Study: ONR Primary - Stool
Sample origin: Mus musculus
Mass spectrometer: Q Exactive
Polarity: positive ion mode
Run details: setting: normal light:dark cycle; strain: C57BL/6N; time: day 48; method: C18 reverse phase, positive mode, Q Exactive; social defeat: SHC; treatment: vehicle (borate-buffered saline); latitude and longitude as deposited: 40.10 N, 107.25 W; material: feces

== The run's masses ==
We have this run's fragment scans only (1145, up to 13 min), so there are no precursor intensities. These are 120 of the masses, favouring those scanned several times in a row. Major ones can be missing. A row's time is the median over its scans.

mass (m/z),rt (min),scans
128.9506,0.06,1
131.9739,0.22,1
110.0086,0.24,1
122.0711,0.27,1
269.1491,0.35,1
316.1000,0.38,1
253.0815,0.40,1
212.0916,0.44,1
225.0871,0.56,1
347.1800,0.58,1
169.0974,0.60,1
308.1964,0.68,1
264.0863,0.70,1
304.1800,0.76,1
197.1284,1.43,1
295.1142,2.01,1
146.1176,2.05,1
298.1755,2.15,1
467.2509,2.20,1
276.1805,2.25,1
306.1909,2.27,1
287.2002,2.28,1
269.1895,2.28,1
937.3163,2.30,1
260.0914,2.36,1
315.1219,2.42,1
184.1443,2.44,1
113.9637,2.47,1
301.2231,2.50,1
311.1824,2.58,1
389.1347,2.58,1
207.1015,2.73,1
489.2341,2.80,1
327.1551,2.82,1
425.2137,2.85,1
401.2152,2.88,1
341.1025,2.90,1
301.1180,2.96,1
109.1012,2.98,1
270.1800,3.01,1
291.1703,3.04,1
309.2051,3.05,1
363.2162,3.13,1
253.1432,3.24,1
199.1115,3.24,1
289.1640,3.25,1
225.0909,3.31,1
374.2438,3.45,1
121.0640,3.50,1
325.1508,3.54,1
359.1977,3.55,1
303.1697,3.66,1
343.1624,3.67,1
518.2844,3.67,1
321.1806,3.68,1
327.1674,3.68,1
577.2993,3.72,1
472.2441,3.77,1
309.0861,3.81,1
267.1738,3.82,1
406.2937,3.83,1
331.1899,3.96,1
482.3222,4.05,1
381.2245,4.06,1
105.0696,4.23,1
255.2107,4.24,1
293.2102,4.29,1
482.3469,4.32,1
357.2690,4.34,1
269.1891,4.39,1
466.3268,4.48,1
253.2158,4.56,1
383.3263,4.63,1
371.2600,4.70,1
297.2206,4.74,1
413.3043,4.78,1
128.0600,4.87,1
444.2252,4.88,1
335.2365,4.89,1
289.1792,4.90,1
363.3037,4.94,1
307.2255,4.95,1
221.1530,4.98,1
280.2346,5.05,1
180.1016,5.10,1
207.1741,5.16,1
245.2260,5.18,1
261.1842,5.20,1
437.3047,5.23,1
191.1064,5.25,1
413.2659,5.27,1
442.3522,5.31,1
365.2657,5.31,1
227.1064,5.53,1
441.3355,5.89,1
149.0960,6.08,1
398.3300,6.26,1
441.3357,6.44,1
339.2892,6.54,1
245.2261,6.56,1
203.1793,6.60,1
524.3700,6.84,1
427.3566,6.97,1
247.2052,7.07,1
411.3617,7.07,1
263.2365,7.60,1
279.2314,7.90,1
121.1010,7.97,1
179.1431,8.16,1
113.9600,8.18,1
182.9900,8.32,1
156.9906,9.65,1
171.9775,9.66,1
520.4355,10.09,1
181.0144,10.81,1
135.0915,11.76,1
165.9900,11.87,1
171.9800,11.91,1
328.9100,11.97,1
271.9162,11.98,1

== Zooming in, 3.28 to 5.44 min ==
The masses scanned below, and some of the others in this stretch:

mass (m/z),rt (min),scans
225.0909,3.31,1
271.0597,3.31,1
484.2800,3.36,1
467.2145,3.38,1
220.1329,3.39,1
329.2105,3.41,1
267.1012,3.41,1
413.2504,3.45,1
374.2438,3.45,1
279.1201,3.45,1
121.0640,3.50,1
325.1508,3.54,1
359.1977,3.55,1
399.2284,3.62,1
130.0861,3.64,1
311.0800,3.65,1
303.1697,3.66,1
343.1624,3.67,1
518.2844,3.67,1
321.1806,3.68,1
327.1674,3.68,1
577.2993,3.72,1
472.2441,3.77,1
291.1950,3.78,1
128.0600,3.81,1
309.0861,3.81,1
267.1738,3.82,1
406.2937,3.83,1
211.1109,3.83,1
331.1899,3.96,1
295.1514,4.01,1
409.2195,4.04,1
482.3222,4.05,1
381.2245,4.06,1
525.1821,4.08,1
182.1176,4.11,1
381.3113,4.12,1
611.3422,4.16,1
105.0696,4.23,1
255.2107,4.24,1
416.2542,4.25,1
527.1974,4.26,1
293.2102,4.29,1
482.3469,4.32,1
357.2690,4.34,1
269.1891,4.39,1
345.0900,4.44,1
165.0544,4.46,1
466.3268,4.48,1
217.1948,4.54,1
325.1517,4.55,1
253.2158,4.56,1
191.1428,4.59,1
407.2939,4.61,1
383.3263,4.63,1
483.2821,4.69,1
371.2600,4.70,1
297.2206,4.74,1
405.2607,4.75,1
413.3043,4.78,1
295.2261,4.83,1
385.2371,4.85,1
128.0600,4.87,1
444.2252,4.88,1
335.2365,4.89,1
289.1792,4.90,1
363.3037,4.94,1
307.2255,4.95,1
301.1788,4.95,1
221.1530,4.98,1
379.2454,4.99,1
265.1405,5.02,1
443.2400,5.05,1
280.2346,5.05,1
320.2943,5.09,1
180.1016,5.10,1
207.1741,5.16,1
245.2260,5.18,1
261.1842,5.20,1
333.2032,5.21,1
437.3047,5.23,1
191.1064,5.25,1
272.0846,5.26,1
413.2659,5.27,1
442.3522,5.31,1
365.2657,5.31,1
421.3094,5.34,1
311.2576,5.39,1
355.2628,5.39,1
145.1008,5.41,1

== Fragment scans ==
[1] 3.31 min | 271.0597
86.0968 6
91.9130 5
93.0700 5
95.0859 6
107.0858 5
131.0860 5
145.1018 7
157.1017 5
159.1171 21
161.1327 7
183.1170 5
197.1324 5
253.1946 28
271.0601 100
Low-mass fragments fit 131.0860 C10H11+, 93.0700 C7H9+, 86.0968 C5H12N+.

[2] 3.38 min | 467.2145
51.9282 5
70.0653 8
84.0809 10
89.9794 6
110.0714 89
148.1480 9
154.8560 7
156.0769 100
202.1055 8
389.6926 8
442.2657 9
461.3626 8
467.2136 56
The ion is C24H32N2NaO6+. Another ion of the same compound would help confirm this.

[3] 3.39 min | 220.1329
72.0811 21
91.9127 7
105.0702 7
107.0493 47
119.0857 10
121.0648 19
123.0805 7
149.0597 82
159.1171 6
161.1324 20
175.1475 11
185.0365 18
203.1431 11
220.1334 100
Ion C13H18NO2+, likely [M+H]+ of C13H17NO2; structure open. This scan alone may not settle the call. Estimated probability 0.80.
Annotated peaks: 220.1334 C13H18NO2+ (precursor); 161.1324 C12H17+; 159.1171 C12H15+; 149.0597 C9H9O2+; 123.0805 C8H11O+; 121.0648 C8H9O+; 119.0857 C9H11+; 107.0493 C7H7O+; 105.0702 C8H9+; 72.0811 C4H10N+

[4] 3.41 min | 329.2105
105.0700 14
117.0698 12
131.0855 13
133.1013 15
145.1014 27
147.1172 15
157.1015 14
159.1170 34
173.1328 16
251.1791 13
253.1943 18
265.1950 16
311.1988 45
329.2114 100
The ion is C21H29O3+. Estimated probability 0.99.
Annotated peaks: 329.2114 C21H29O3+ (precursor); 265.1950 C20H25+; 253.1943 C19H25+; 251.1791 C19H23+; 173.1328 C13H17+; 159.1170 C12H15+; 157.1015 C12H13+; 147.1172 C11H15+; 145.1014 C11H13+; 133.1013 C10H13+; 131.0855 C10H11+; 117.0698 C9H9+; 105.0700 C8H9+

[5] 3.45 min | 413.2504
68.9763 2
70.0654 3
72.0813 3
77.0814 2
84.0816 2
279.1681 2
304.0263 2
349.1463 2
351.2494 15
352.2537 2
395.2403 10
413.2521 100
Mass differences fit H2O to 395.2403. Low-mass fragments fit 72.0813 C4H10N+, 70.0654 C4H8N+.

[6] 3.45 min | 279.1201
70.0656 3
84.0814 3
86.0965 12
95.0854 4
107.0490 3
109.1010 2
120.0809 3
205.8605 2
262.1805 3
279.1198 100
Low-mass fragments fit 120.0809 C8H10N+, 109.1010 C8H13+, 107.0490 C7H7O+, 95.0854 C7H11+, 86.0965 C5H12N+, 84.0814 C5H10N+, 70.0656 C4H8N+.

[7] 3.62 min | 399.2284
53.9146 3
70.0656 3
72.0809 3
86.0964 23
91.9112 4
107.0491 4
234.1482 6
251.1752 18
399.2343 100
Low-mass fragments fit 107.0491 C7H7O+, 86.0964 C5H12N+, 72.0809 C4H10N+, 70.0656 C4H8N+. Candidate ion formulas, none certain: C23H31N2O4+ 0.27.

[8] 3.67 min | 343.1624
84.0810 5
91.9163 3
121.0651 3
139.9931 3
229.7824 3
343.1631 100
Tentative composition C17H24N2NaO4+.

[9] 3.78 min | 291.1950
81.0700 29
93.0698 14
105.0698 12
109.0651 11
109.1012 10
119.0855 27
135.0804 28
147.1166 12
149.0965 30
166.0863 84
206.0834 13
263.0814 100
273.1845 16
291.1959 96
The ion is C18H27O3+. Estimated probability 1.00.
Annotated peaks: 291.1959 C18H27O3+ (precursor); 273.1845 C18H25O2+; 149.0965 C10H13O+; 147.1166 C11H15+; 135.0804 C9H11O+; 119.0855 C9H11+; 109.1012 C8H13+; 109.0651 C7H9O+; 105.0698 C8H9+; 93.0698 C7H9+; 81.0700 C6H9+

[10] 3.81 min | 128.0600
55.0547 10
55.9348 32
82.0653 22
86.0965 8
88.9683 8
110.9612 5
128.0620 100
Low-mass fragments fit 82.0653 C5H8N+, 55.0547 C4H7+.

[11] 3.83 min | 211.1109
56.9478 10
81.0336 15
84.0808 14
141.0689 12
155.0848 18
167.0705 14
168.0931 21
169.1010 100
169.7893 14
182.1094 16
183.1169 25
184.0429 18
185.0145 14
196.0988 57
Mass differences fit CO to 183.1169, C2H2O to 169.1010. Low-mass fragments fit 169.1010 C13H13+, 81.0336 C5H5O+.

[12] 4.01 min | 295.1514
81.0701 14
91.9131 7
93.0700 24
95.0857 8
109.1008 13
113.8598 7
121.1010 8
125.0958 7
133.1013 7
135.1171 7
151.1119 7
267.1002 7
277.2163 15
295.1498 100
Low-mass fragments fit 151.1119 C10H15O+, 135.1171 C10H15+, 133.1013 C10H13+, 121.1010 C9H13+, 109.1008 C8H13+, 95.0857 C7H11+, 93.0700 C7H9+, 81.0701 C6H9+.

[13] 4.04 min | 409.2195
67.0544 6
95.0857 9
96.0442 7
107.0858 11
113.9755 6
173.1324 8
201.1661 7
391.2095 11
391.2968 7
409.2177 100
Tentative composition C20H34NaO7+. This scan alone may not settle the call. Estimated probability 0.80.
Annotated peaks: 409.2177 C20H34NaO7+ (precursor); 391.2095 C20H32NaO6+; 173.1324 C13H17+; 107.0858 C8H11+; 95.0857 C7H11+; 67.0544 C5H7+

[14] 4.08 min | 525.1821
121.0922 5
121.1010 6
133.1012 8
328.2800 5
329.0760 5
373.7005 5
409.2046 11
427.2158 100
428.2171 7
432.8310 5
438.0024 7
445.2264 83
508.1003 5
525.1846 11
Mass differences fit SO3 to 445.2264. Low-mass fragments fit 133.1012 C10H13+, 121.1010 C9H13+.

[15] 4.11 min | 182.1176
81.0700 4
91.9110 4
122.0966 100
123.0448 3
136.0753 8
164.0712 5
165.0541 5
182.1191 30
Ion C10H16NO2+, likely [M+H]+ of C10H15NO2; structure open. Estimated probability 0.77.
Annotated peaks: 182.1191 C10H16NO2+ (precursor); 136.0753 C8H10NO+; 122.0966 C8H12N+; 81.0700 C6H9+

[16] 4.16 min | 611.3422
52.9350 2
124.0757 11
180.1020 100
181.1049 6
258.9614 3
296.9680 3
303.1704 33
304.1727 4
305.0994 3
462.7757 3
Tentative composition C33H47N4O7+. Estimated probability 0.88. Likely class: Tetrapyrroles and derivatives.
Annotated peaks: 303.1704 C17H23N2O3+; 180.1020 C10H14NO2+; 124.0757 C7H10NO+

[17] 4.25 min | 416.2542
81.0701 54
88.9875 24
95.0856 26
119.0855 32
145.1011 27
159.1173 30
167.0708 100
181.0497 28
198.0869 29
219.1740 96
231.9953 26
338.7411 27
Ion C23H34N3O4+, likely [M+H]+ of C23H33N3O4; structure open. This scan alone may not settle the call. Estimated probability 0.74.
Possible structures for C23H33N3O4 [M+H]+ (probability): CC(=O)NC(Cc1cncn1Cc1cc(C(C)(C)C)c(O)c(C(C)(C)C)c1)C(=O)O (in silico) 8%; CC(=O)NC(Cc1cn(Cc2cc(C(C)(C)C)c(O)c(C(C)(C)C)c2)cn1)C(=O)O (in silico) 3%; not listed 89%
Annotated peaks: 219.1740 C15H23O+; 198.0869 C8H12N3O3+; 181.0497 C9H9O4+; 167.0708 C9H11O3+; 159.1173 C12H15+; 145.1011 C11H13+; 119.0855 C9H11+; 95.0856 C7H11+; 88.9875 C2HO4+; 81.0701 C6H9+

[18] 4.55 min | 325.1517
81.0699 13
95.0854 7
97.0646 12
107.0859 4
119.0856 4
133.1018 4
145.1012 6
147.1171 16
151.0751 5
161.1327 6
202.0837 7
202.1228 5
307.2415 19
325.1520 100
The ion is C17H22N2NaO3+. Estimated probability 0.97. Likely class: Tetrapyrroles and derivatives. Another ion of the same compound would help confirm this.
Annotated peaks: 325.1520 C17H22N2NaO3+ (precursor); 202.1228 C13H16NO+; 202.0837 C10H13NNaO2+; 161.1327 C12H17+; 151.0751 C9H11O2+; 147.1171 C11H15+; 145.1012 C11H13+; 133.1018 C10H13+; 119.0856 C9H11+; 107.0859 C8H11+; 97.0646 C6H9O+; 95.0854 C7H11+; 81.0699 C6H9+

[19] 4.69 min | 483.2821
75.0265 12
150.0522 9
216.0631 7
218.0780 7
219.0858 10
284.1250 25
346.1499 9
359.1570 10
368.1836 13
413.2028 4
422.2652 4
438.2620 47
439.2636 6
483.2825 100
Ion C26H40N2NaO5+, likely [M+Na]+ of C26H40N2O5; structure open. Another ion of the same compound would help confirm this. Estimated probability 0.76.
Annotated peaks: 483.2825 C26H40N2NaO5+ (precursor); 438.2620 C25H37NNaO4+; 422.2652 C25H37NNaO3+; 368.1836 C20H27NNaO4+; 359.1570 C17H24N2NaO5+; 346.1499 C16H23N2NaO5+•; 284.1250 C15H19NNaO3+; 219.0858 C10H14NNaO3+•; 218.0780 C10H13NNaO3+; 216.0631 C10H11NNaO3+; 150.0522 C6H9NNaO2+

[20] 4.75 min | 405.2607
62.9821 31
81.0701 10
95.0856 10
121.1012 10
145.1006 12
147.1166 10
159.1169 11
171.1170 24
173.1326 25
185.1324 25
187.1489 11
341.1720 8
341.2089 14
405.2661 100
Low-mass fragments fit 173.1326 C13H17+, 171.1170 C13H15+, 159.1169 C12H15+, 147.1166 C11H15+, 145.1006 C11H13+, 121.1012 C9H13+, 95.0856 C7H11+, 81.0701 C6H9+.

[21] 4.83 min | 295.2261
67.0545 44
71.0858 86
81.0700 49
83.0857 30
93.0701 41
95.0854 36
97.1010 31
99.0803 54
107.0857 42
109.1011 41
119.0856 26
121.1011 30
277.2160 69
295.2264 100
Ion C18H31O3+, likely [M+H]+ of C18H30O3; structure open. Estimated probability 0.95. Likely class: Fatty Acyls.
Annotated peaks: 295.2264 C18H31O3+ (precursor); 277.2160 C18H29O2+; 121.1011 C9H13+; 119.0856 C9H11+; 109.1011 C8H13+; 107.0857 C8H11+; 99.0803 C6H11O+; 97.1010 C7H13+; 95.0854 C7H11+; 93.0701 C7H9+; 83.0857 C6H11+; 81.0700 C6H9+; 71.0858 C5H11+; 67.0545 C5H7+

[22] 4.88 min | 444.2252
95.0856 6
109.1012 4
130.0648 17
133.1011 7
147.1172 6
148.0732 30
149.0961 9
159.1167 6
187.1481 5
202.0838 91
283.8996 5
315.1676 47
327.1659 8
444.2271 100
Tentative composition C25H31N3NaO3+. Estimated probability 0.89.
Annotated peaks: 444.2271 C25H31N3NaO3+ (precursor); 315.1676 C16H24N2NaO3+; 202.0838 C10H13NNaO2+; 187.1481 C14H19+; 159.1167 C12H15+; 149.0961 C10H13O+; 148.0732 C7H11NNaO+; 147.1172 C11H15+; 133.1011 C10H13+; 130.0648 C9H8N+; 109.1012 C8H13+; 95.0856 C7H11+

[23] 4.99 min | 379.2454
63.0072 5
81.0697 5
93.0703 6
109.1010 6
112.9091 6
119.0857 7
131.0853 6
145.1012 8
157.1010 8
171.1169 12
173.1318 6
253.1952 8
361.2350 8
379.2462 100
[M+Na]+ of C20H36O5, probably Lagochilin, CC1CCC2C(C)(CO)C(O)CCC2(C)C12CCC(CO)(CCO)O2. Estimated probability 0.71. Likely class: Prenol lipids.
Possible structures for C20H36O5 [M+Na]+ (probability): Lagochilin, CC1CCC2C(C)(CO)C(O)CCC2(C)C12CCC(CO)(CCO)O2 71%; not listed 29%
Annotated peaks: 379.2462 C20H36NaO5+ (precursor); 361.2350 C20H34NaO4+; 253.1952 C19H25+; 173.1318 C13H17+; 171.1169 C13H15+; 157.1010 C12H13+; 145.1012 C11H13+; 131.0853 C10H11+; 119.0857 C9H11+; 109.1010 C8H13+; 93.0703 C7H9+; 81.0697 C6H9+; 63.0072 CH3O3+

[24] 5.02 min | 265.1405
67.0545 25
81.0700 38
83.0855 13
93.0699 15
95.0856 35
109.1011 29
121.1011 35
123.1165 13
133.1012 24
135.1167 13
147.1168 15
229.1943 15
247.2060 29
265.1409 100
Tentative composition C13H22NaO4+. Estimated probability 0.65.
Annotated peaks: 265.1409 C13H22NaO4+ (precursor); 147.1168 C11H15+; 135.1167 C10H15+; 133.1012 C10H13+; 123.1165 C9H15+; 121.1011 C9H13+; 109.1011 C8H13+; 95.0856 C7H11+; 93.0699 C7H9+; 83.0855 C6H11+; 81.0700 C6H9+; 67.0545 C5H7+

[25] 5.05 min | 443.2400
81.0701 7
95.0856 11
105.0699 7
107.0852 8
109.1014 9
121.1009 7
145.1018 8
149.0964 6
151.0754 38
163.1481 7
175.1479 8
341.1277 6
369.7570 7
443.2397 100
Candidate ion formulas, none certain: C19H40O9P+ 0.64; C21H40KO7+ 0.15; C24H36NaO6+ 0.09. The first would be C19H39O9P as [M+H]+. Under C19H40O9P+: assigned ions: 175.1479 C13H19+, 163.1481 C12H19+, 151.0754 C9H11O2+, 149.0964 C10H13O+, 145.1018 C11H13+, 121.1009 C9H13+, 109.1014 C8H13+, 107.0852 C8H11+, 105.0699 C8H9+, 95.0856 C7H11+, 81.0701 C6H9+.

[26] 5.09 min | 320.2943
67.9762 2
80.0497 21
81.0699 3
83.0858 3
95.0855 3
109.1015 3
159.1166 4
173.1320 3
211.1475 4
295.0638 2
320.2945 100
[M]+ of C21H38NO; a weak lead is 16-pyridin-1-ium-1-ylhexadecan-1-ol, OCCCCCCCCCCCCCCCC[n+]1ccccc1 or something close to it. Estimated probability 0.67. Likely class: Pyridines and derivatives.
Annotated peaks: 320.2945 C21H38NO+ (precursor); 173.1320 C13H17+; 159.1166 C12H15+; 109.1015 C8H13+; 95.0855 C7H11+; 83.0858 C6H11+; 81.0699 C6H9+; 80.0497 C5H6N+

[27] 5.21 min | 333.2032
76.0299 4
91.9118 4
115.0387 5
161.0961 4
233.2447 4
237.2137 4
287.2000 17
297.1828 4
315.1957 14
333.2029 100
Tentative composition C18H30NaO4+. This scan alone may not settle the call.

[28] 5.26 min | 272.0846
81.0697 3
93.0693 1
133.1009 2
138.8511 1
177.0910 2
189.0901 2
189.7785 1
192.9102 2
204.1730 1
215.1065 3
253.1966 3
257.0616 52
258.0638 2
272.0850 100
Ion C14H14N3OS+, likely [M+H]+ of C14H13N3OS; structure open. This scan alone may not settle the call. Estimated probability 0.78.
Possible structures for C14H13N3OS [M+H]+ (probability): COc1cc(SC)ccc1-c1nc2ncccc2[nH]1 16%; COc1cc(SC)ccc1-c1nc2ccncc2[nH]1 4%; COc1c(-c2nc3ccncc3[nH]2)ccc(C)c1S 3%; not listed 77%
Annotated peaks: 272.0850 C14H14N3OS+ (precursor); 257.0616 C13H11N3OS+•; 81.0697 C6H9+

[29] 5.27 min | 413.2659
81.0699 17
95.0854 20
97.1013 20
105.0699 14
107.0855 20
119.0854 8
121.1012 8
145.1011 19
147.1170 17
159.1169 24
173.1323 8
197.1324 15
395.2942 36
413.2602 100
Low-mass fragments fit 173.1323 C13H17+, 159.1169 C12H15+, 147.1170 C11H15+, 145.1011 C11H13+, 121.1012 C9H13+, 119.0854 C9H11+, 107.0855 C8H11+, 105.0699 C8H9+, 97.1013 C7H13+, 95.0854 C7H11+, 81.0699 C6H9+.

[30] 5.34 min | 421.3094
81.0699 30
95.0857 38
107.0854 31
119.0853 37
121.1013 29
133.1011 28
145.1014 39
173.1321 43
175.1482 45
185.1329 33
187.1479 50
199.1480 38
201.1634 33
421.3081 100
Low-mass fragments fit 173.1321 C13H17+, 145.1014 C11H13+, 133.1011 C10H13+, 121.1013 C9H13+, 119.0853 C9H11+, 107.0854 C8H11+, 95.0857 C7H11+, 81.0699 C6H9+.

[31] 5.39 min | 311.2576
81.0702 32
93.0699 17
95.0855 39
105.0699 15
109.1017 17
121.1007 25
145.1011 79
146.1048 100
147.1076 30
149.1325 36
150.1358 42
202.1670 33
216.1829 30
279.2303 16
Low-mass fragments fit 149.1325 C11H17+, 121.1007 C9H13+, 109.1017 C8H13+, 105.0699 C8H9+, 95.0855 C7H11+, 93.0699 C7H9+, 81.0702 C6H9+.

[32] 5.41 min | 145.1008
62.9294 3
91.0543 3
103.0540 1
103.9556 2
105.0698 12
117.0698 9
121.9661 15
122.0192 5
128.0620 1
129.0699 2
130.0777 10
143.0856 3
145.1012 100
The ion is C11H13+. Estimated probability 1.00.
Annotated peaks: 145.1012 C11H13+ (precursor); 130.0777 C10H10+•; 129.0699 C10H9+; 117.0698 C9H9+; 105.0698 C8H9+; 103.0540 C8H7+; 91.0543 C7H7+

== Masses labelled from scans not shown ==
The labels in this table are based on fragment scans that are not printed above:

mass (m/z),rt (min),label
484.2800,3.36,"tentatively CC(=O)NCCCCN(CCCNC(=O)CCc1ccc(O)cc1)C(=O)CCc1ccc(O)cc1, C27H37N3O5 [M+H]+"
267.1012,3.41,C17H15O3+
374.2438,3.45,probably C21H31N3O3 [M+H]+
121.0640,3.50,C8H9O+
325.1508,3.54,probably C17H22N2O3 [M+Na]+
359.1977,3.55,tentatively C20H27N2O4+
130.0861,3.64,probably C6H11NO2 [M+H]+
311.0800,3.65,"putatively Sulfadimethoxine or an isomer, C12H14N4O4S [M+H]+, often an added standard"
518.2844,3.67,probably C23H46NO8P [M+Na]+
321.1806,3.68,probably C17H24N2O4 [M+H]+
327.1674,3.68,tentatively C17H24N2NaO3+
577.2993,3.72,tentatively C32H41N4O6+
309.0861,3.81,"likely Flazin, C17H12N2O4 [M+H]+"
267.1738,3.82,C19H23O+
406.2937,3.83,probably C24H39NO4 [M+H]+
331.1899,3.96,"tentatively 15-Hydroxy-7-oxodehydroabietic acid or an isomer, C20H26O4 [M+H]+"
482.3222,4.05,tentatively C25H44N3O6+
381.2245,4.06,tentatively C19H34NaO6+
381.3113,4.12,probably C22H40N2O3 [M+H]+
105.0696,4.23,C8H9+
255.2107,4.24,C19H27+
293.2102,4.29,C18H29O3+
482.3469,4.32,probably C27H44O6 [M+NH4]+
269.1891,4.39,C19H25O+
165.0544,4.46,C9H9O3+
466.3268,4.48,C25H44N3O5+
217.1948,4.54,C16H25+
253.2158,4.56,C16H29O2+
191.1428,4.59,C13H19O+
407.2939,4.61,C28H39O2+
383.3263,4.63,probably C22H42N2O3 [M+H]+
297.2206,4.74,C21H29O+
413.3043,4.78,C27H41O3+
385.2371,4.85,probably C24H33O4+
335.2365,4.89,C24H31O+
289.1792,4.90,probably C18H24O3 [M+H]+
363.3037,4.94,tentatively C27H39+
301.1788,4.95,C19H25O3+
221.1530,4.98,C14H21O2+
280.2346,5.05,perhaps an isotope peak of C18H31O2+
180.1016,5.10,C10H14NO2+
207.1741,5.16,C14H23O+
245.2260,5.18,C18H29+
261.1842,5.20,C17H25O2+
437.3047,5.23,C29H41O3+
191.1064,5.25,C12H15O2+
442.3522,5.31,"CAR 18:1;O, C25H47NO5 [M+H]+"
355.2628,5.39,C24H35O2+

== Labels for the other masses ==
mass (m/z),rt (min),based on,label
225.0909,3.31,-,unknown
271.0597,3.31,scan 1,unknown
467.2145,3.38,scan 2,probably C24H32N2NaO6+
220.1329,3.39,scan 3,probably C13H17NO2 [M+H]+
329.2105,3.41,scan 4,C21H29O3+
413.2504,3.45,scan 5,unknown
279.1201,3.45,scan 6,unknown
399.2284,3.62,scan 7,unknown
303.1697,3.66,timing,probably [M+H-H2O]+ of the molecule that gives 321.1806 (C17H24N2O4)
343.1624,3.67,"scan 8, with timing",probably [M+Na]+ of the molecule that gives 321.1806 (C17H24N2O4)
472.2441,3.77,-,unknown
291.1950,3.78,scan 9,C18H27O3+
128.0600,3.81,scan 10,unknown
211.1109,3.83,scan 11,unknown
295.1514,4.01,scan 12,unknown
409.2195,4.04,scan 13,tentatively C20H34NaO7+
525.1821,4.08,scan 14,unknown
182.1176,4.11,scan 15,probably C10H15NO2 [M+H]+
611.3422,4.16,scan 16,tentatively C33H47N4O7+
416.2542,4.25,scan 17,probably C23H33N3O4 [M+H]+
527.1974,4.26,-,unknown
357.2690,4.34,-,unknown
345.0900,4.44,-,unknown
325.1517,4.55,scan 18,probably C17H22N2NaO3+
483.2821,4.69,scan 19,probably C26H40N2O5 [M+Na]+
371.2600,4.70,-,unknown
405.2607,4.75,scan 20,unknown
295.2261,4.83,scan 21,probably C18H30O3 [M+H]+
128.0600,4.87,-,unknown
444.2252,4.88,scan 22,tentatively C25H31N3NaO3+
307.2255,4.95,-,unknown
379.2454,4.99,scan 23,"likely Lagochilin, C20H36O5 [M+Na]+"
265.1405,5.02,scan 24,tentatively C13H22NaO4+
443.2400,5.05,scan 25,unknown
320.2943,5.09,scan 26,"tentatively 16-pyridin-1-ium-1-ylhexadecan-1-ol or an isomer, C21H38NO [M]+, usually a lab contaminant"
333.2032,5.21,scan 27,tentatively C18H30NaO4+
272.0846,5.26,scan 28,probably C14H13N3OS [M+H]+
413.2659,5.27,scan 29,unknown
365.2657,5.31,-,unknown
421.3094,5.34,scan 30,unknown
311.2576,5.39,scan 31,unknown
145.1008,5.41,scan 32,C11H13+

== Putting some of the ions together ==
- At 3.68 min, 3 masses probably come from one molecule, C17H24N2O4: 321.1806 [M+H]+, 343.1624 [M+Na]+ and 303.1697 [M+H-H2O]+.